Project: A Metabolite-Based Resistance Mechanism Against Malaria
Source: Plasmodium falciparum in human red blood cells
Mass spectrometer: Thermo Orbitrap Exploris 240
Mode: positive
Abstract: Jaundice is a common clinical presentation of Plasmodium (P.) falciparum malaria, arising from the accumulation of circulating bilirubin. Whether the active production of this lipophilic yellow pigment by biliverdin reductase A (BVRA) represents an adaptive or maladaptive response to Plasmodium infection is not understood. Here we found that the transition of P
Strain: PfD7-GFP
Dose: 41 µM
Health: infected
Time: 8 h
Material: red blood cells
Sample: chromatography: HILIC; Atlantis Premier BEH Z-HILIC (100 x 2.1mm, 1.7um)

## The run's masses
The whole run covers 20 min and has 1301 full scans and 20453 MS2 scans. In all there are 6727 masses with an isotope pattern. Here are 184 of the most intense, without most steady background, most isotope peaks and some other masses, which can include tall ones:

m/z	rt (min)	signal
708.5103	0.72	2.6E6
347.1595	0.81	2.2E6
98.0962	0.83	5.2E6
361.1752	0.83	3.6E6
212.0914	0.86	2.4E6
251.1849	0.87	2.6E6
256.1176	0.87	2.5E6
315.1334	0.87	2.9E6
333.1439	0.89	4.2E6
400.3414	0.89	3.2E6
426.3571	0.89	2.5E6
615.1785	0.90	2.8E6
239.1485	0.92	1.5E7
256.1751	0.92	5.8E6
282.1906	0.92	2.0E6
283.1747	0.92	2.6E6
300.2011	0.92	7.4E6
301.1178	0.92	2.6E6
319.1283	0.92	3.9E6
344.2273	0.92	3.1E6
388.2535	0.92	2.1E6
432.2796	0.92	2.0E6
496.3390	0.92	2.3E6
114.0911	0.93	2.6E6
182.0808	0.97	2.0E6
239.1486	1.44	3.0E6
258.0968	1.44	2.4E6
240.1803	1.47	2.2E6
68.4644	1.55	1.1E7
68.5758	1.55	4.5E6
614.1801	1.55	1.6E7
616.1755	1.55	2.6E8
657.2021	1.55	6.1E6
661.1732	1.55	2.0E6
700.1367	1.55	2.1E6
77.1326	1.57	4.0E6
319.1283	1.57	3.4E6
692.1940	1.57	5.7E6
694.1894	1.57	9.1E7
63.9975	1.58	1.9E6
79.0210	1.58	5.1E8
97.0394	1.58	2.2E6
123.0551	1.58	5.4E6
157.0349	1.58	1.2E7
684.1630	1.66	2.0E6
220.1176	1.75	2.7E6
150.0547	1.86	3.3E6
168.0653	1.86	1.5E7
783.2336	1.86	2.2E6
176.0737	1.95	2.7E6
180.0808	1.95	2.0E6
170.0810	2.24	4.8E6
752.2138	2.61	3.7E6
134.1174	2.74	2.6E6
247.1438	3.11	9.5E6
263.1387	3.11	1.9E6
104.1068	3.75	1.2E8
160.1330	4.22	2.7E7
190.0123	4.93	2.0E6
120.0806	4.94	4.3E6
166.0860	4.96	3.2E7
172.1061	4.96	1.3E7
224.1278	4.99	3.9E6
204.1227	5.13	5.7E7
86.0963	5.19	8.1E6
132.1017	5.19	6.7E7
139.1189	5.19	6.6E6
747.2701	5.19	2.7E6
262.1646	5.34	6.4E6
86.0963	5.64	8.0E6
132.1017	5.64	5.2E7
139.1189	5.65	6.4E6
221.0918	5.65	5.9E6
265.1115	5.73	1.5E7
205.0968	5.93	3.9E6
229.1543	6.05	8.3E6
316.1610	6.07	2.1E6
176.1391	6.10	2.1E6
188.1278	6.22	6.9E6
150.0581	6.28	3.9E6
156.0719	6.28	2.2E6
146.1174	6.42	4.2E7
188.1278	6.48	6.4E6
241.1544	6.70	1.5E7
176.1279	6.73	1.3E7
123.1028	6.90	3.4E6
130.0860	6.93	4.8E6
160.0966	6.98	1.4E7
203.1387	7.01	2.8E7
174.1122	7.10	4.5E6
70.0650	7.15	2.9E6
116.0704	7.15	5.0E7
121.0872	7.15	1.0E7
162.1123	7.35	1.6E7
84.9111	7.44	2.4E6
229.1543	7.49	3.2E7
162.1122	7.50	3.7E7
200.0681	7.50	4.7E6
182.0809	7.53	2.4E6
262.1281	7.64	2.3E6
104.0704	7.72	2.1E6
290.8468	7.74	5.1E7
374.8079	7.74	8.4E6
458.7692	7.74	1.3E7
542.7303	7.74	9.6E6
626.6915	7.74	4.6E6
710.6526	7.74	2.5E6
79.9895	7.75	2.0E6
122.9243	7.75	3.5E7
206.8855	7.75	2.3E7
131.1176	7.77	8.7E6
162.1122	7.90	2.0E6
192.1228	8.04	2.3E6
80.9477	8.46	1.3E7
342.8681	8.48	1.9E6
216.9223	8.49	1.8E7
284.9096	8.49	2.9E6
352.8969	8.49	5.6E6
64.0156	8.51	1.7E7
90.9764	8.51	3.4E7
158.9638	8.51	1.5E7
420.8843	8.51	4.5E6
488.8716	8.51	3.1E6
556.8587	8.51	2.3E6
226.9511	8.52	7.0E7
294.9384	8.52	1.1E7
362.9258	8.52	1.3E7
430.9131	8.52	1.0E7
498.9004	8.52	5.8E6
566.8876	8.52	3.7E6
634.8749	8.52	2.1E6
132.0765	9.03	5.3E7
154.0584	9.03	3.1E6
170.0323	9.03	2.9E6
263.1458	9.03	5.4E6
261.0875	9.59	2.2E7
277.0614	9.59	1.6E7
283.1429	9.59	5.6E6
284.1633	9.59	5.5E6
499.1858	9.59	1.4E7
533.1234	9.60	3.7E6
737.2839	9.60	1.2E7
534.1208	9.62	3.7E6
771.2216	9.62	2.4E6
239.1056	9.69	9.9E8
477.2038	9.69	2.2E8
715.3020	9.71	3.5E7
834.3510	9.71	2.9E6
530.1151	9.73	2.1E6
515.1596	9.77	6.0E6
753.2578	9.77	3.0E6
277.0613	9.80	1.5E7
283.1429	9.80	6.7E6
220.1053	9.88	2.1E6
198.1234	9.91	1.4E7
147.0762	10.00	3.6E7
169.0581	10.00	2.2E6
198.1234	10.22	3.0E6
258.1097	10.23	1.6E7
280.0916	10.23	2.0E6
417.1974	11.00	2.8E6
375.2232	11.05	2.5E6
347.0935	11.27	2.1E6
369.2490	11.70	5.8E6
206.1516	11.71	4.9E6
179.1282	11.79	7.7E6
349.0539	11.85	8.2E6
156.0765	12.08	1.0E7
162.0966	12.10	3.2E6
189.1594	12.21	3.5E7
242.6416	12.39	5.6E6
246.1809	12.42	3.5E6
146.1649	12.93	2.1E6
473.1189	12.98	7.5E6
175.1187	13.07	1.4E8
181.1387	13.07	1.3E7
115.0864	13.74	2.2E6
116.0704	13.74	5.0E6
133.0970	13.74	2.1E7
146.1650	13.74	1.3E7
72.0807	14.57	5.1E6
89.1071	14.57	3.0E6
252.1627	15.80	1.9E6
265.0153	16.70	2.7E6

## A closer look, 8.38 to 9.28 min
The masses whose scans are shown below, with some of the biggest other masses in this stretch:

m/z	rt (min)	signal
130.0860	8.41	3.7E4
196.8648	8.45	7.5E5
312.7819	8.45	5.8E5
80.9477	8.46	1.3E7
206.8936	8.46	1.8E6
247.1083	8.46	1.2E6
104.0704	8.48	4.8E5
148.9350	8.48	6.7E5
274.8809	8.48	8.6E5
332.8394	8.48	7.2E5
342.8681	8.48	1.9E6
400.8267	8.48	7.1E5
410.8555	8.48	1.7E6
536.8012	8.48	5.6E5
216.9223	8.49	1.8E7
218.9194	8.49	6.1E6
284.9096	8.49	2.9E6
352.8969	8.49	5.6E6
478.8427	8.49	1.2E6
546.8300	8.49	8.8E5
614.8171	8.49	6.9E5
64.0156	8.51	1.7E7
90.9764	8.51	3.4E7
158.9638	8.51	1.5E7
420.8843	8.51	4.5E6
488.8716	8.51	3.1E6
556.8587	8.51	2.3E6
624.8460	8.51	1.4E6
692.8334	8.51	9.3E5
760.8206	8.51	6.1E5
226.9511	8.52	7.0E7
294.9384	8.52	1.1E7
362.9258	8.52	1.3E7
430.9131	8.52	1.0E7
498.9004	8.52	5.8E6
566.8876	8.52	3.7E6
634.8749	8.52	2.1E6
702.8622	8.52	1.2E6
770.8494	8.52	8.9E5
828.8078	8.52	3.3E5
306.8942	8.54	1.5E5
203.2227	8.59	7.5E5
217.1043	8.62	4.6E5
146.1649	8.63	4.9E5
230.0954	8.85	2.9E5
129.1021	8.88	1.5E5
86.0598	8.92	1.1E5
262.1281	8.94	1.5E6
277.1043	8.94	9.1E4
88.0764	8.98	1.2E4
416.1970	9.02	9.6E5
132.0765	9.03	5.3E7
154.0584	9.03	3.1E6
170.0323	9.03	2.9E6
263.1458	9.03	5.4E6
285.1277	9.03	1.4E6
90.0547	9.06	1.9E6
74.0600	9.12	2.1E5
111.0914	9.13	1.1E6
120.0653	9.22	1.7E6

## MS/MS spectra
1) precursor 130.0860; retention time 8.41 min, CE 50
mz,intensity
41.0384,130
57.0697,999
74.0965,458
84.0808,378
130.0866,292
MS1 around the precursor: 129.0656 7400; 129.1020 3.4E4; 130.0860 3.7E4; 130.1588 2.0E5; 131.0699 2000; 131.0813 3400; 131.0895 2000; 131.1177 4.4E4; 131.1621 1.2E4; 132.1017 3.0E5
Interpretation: Likely formula C6H11NO2 ([M+H]+, ion C6H12NO2+).
Ranked candidates for C6H11NO2 [M+H]+:
  Pipecolic acid, O=C(O)C1CCCCN1, p=21%
  2-imino-4-methylpentanoic acid, CC(C)CC(=N)C(=O)O, p=3%
  not listed, p=76%
Peaks:
  m/z 130.0866 precursor
  m/z 84.0808 C5H10N+
  m/z 74.0965 C4H12N+
  m/z 57.0697 C4H9+
  m/z 41.0384 C3H5+

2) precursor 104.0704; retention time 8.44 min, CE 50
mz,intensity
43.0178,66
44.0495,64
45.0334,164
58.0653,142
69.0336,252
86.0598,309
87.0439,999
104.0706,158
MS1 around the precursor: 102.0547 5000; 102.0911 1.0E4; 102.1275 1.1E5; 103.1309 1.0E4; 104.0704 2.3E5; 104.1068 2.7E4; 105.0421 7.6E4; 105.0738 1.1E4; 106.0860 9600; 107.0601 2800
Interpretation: Level 2: gamma-Aminobutyric acid | C4H9NO2 | [M+H]+ | NCCCC(=O)O. Belongs to Organic acids and derivatives > Carboxylic acids and derivatives.
Peaks:
  m/z 104.0706 precursor
  m/z 87.0439 C4H7O2+
  m/z 86.0598 C4H8NO+
  m/z 69.0336 C4H5O+
  m/z 58.0653 C3H8N+
  m/z 45.0334 C2H5O+
  m/z 43.0178 C2H3O+

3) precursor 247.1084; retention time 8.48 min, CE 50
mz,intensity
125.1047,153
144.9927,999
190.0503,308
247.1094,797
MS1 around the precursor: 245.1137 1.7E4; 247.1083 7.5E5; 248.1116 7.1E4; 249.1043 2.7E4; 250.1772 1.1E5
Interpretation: Likely formula C8H20N2O3S ([M+Na]+, ion C8H20N2NaO3S+). Likely class: Organic sulfonic acids and derivatives.
Ranked candidates for C8H20N2O3S [M+Na]+:
  3-[3-aminopropyl(dimethyl)azaniumyl]propane-1-sulfonate, C[N+](C)(CCCN)CCCS(=O)(=O)[O-], p=24%
  not listed, p=76%
Peaks:
  m/z 247.1094 precursor
  m/z 190.0503 C5H13NNaO3S+
  m/z 144.9927 C3H6NaO3S+
  m/z 125.1047 C5H14N2Na+

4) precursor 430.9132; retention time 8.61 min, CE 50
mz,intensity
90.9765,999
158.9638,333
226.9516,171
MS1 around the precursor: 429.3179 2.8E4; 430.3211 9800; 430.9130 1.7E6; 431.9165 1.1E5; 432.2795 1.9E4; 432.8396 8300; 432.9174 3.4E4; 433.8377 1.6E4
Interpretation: Reads as salt cluster ion.

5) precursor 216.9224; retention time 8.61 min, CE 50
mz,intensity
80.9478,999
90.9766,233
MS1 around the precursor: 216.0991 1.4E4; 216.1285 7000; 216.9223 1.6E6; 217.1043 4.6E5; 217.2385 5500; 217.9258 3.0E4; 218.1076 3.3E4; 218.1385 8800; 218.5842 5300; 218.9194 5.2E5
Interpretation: Reads as salt cluster ion (C2O2ClF3Na3+). A better scan would help confirm this.

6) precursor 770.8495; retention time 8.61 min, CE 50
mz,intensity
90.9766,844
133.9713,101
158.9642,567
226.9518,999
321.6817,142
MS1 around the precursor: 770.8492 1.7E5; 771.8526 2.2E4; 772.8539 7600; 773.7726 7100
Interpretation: Reads as salt cluster ion.

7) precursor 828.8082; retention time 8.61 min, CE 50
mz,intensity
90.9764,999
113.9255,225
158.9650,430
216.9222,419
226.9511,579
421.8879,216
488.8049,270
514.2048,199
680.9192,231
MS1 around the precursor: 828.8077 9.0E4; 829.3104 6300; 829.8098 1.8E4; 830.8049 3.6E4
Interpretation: Reads as salt cluster ion (C11H11O22ClNa13+).

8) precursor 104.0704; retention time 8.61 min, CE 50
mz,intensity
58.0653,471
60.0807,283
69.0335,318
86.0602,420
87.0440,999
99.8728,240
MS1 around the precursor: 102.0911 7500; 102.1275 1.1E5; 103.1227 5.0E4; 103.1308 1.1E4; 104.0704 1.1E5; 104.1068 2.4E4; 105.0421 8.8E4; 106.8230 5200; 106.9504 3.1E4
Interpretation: Likely gamma-Aminobutyric acid, NCCCC(=O)O (C4H9NO2, [M+H]+).
Ranked candidates for C4H9NO2 [M+H]+:
  gamma-Aminobutyric acid, NCCCC(=O)O, p=72%
  not listed, p=28%
Peaks:
  m/z 87.0440 C4H7O2+
  m/z 86.0602 C4H8NO+
  m/z 69.0335 C4H5O+
  m/z 60.0807 C3H10N+
  m/z 58.0653 C3H8N+

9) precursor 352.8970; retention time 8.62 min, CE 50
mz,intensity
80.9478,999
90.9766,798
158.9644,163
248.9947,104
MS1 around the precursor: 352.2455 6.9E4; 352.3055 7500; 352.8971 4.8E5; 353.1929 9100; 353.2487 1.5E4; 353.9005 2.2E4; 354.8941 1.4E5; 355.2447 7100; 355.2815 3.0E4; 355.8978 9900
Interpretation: Reads as inorganic or metal-containing ion.

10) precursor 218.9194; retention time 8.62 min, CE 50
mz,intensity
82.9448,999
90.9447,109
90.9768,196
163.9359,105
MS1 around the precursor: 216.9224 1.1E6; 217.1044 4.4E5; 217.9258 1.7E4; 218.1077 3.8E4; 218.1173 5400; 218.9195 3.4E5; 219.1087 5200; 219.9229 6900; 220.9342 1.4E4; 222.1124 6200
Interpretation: Reads as inorganic or metal-containing ion.

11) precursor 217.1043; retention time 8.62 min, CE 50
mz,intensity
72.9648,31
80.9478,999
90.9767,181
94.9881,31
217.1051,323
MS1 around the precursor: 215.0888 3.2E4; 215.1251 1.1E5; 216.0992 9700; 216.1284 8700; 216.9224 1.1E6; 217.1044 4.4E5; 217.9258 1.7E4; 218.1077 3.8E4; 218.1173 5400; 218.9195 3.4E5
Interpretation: Reads as inorganic or metal-containing ion. A better scan would help confirm this. The spectrum may be mixed.

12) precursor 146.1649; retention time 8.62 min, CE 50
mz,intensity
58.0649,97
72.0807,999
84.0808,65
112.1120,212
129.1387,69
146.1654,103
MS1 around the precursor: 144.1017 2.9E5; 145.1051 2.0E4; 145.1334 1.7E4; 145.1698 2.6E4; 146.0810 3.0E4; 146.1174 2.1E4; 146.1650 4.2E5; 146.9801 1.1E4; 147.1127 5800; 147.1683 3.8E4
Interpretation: Level 2: spermidine | C7H19N3 | [M+H]+ | NCCCCNCCCN. Belongs to Organic nitrogen compounds / Organonitrogen compounds.
Peaks:
  m/z 146.1654 precursor
  m/z 129.1387 C7H17N2+
  m/z 72.0807 C4H10N+ (piece *CCCCN)
  m/z 58.0649 C3H8N+

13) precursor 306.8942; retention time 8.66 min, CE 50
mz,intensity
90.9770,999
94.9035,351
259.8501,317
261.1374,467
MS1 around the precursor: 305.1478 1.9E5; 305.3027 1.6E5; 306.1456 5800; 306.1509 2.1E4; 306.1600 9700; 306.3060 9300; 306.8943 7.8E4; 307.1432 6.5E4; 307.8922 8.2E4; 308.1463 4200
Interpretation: Reads as inorganic or metal-containing ion.

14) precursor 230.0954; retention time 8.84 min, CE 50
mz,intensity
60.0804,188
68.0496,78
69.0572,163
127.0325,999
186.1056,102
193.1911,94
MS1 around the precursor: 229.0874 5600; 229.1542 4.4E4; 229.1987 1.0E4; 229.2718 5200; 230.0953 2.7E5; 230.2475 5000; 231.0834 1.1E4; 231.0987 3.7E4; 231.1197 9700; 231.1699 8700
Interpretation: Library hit: Ergothioneine; C9H16N3O2S; [M]+; C[N+](C)(C)C(Cc1c[nH]c(=S)[nH]1)C(=O)O. Compound class: Organic acids and derivatives / Carboxylic acids and derivatives.
Peaks:
  m/z 186.1056 C8H16N3S+
  m/z 127.0325 C5H7N2S+
  m/z 68.0496 C4H6N+
  m/z 60.0804 C3H10N+ protonated trimethylamine

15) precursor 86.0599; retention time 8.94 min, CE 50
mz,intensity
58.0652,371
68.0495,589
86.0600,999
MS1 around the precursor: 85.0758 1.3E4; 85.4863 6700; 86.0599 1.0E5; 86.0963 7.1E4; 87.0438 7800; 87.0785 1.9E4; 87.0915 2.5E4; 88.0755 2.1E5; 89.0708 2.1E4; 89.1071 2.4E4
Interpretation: Likely formula C4H7NO ([M+H]+, ion C4H8NO+).
Peaks:
  m/z 86.0600 precursor
  m/z 68.0495 C4H6N+
  m/z 58.0652 C3H8N+

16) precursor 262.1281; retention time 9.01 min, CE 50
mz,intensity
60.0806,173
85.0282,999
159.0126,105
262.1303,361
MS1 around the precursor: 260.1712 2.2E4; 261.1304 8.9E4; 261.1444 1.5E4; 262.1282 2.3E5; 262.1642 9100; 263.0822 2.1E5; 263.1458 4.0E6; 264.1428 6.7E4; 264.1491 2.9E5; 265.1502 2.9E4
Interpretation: Composition C11H20NO6+; not identified further.
Peaks:
  m/z 262.1303 precursor
  m/z 85.0282 C4H5O2+
  m/z 60.0806 C3H10N+

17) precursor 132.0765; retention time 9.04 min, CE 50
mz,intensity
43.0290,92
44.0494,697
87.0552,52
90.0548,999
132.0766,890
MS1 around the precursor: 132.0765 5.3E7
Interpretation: Creatine, C4H9N3O2, [M+H]+, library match (level 2). SMILES CN(CC(=O)O)C(=N)N. (Organic acids and derivatives > Carboxylic acids and derivatives).
Peaks:
  m/z 132.0766 precursor
  m/z 90.0548 C3H8NO2+
  m/z 87.0552 C3H7N2O+
  m/z 44.0494 C2H6N+

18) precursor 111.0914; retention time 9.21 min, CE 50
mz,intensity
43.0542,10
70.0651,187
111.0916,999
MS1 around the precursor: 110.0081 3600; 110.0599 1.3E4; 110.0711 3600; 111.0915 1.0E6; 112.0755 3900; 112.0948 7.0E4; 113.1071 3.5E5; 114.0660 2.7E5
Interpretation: Composition C6H11N2+; not identified further. A better scan would help confirm this.
Peaks:
  m/z 111.0916 precursor
  m/z 70.0651 C4H8N+
  m/z 43.0542 C3H7+

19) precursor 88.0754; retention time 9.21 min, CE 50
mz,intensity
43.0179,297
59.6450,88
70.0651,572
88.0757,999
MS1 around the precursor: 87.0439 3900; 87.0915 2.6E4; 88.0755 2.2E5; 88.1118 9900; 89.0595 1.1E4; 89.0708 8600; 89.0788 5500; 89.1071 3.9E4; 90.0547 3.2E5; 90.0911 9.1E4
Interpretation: Likely formula C4H9NO ([M+H]+, ion C4H10NO+).
Ranked candidates for C4H9NO [M+H]+:
  Dimethylacetamide, CC(=O)N(C)C, p=12%
  3-aminobutan-2-one, CC(=O)C(C)N, p=7%
  pyrrolidin-3-ol, OC1CCNC1, p=4%
  2-(1-Aziridinyl)ethanol, OCCN1CC1, p=3%
  not listed, p=74%
Peaks:
  m/z 88.0757 precursor
  m/z 70.0651 C4H8N+
  m/z 43.0179 C2H3O+

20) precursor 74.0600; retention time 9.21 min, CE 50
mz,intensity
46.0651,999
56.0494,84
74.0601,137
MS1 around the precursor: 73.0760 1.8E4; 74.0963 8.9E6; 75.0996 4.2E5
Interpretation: Likely formula C3H7NO ([M+H]+, ion C3H8NO+). The spectrum may be mixed.
Ranked candidates for C3H7NO [M+H]+:
  Dimethylformamide, CN(C)C=O, p=33%
  N-Methylacetamide, CNC(C)=O, p=13%
  Aminoacetone, CC(=O)CN, p=4%
  Propanamide, CCC(N)=O, p=3%
  not listed, p=47%
Peaks:
  m/z 74.0601 precursor
  m/z 56.0494 C3H6N+
  m/z 46.0651 C2H8N+

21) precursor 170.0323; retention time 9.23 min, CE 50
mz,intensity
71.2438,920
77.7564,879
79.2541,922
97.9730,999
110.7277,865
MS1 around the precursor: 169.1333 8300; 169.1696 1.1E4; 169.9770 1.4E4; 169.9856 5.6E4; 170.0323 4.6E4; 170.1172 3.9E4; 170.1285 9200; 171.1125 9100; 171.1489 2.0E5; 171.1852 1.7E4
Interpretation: Appears at about the same time as scan 17, and together they fit one molecule, C4H9N3O2, as [M+H]+ there and [M+K]+ here. The ion is then C4H9KN3O2+.

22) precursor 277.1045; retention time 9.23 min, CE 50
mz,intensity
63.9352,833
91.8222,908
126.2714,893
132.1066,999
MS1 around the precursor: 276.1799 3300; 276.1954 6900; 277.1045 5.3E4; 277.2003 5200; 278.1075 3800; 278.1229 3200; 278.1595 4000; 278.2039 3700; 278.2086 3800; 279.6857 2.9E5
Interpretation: Ion formula probably C10H22KO6+. Another ion of the same compound would help confirm this. Some main peaks are unassigned, so the spectrum may be mixed.

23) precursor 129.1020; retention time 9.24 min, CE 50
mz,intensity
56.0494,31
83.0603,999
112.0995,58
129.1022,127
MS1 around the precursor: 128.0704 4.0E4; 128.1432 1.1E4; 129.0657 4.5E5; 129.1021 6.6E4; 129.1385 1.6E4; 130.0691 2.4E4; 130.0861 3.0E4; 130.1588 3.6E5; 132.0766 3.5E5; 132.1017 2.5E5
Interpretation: Likely formula C6H12N2O ([M+H]+, ion C6H13N2O+). The spectrum may be mixed.
Peaks:
  m/z 129.1022 precursor
  m/z 83.0603 C4H7N2+

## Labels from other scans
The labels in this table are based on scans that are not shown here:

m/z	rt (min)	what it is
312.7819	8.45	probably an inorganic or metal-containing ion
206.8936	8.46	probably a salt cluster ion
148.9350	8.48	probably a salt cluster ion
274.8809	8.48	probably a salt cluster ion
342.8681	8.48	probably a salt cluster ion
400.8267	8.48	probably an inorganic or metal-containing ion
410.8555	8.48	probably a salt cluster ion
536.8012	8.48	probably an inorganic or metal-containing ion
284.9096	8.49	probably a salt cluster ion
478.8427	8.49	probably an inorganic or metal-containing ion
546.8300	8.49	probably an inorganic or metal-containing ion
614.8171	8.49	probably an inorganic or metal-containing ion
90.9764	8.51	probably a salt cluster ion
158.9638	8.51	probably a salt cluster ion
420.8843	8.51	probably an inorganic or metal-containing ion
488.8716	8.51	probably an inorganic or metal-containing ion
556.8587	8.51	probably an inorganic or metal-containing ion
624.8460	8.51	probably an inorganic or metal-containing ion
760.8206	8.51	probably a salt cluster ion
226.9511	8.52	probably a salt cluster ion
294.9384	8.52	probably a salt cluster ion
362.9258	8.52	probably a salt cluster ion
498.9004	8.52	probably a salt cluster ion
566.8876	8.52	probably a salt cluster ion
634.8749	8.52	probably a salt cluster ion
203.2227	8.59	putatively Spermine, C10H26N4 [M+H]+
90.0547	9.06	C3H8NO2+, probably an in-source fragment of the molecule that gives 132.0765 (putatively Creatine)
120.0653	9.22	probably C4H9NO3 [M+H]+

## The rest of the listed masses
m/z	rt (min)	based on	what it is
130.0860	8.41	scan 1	probably C6H11NO2 [M+H]+
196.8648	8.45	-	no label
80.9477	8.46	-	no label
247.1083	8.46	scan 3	probably C8H20N2O3S [M+Na]+
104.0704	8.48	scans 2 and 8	putatively gamma-Aminobutyric acid, C4H9NO2 [M+H]+
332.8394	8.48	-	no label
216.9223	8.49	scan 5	probably a salt cluster ion
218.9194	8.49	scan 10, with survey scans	probably an isotope peak of 216.9223
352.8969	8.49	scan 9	probably an inorganic or metal-containing ion
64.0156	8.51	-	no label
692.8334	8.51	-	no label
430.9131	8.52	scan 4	probably a salt cluster ion
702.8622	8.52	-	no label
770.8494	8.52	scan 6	probably a salt cluster ion
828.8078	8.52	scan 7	probably a salt cluster ion
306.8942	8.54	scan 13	probably an inorganic or metal-containing ion
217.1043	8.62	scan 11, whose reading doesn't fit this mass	no label
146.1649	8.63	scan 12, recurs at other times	putatively spermidine, C7H19N3 [M+H]+ (perhaps background, or a peak's tail)
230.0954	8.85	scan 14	putatively Ergothioneine, C9H16N3O2S [M]+
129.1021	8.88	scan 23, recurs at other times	probably C6H12N2O [M+H]+ (the spectrum may be mixed) (perhaps background, or a peak's tail)
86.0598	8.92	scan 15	probably C4H7NO [M+H]+
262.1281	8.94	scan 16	C11H20NO6+
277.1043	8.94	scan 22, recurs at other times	tentatively C10H22KO6+ (the spectrum may be mixed) (perhaps background, or a peak's tail)
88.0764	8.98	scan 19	probably C4H9NO [M+H]+
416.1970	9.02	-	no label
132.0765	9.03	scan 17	putatively Creatine, C4H9N3O2 [M+H]+
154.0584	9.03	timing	probably [M+Na]+ of the molecule that gives 132.0765 (putatively Creatine)
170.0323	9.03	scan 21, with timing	probably [M+K]+ of the molecule that gives 132.0765 (putatively Creatine)
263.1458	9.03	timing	probably [2M+H]+ of the molecule that gives 132.0765 (putatively Creatine)
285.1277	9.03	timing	probably [2M+Na]+ of the molecule that gives 132.0765 (putatively Creatine)
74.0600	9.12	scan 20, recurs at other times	probably C3H7NO [M+H]+ (the spectrum may be mixed) (perhaps background, or a peak's tail)
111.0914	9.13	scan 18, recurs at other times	probably C6H11N2+ (perhaps background, or a peak's tail)

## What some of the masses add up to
- At 9.03 min, 6 masses probably come from one molecule, putatively Creatine (C4H9N3O2): 132.0765 [M+H]+, 154.0584 [M+Na]+, 170.0323 [M+K]+, 263.1458 [2M+H]+, 285.1277 [2M+Na]+ and 90.0547 fragment.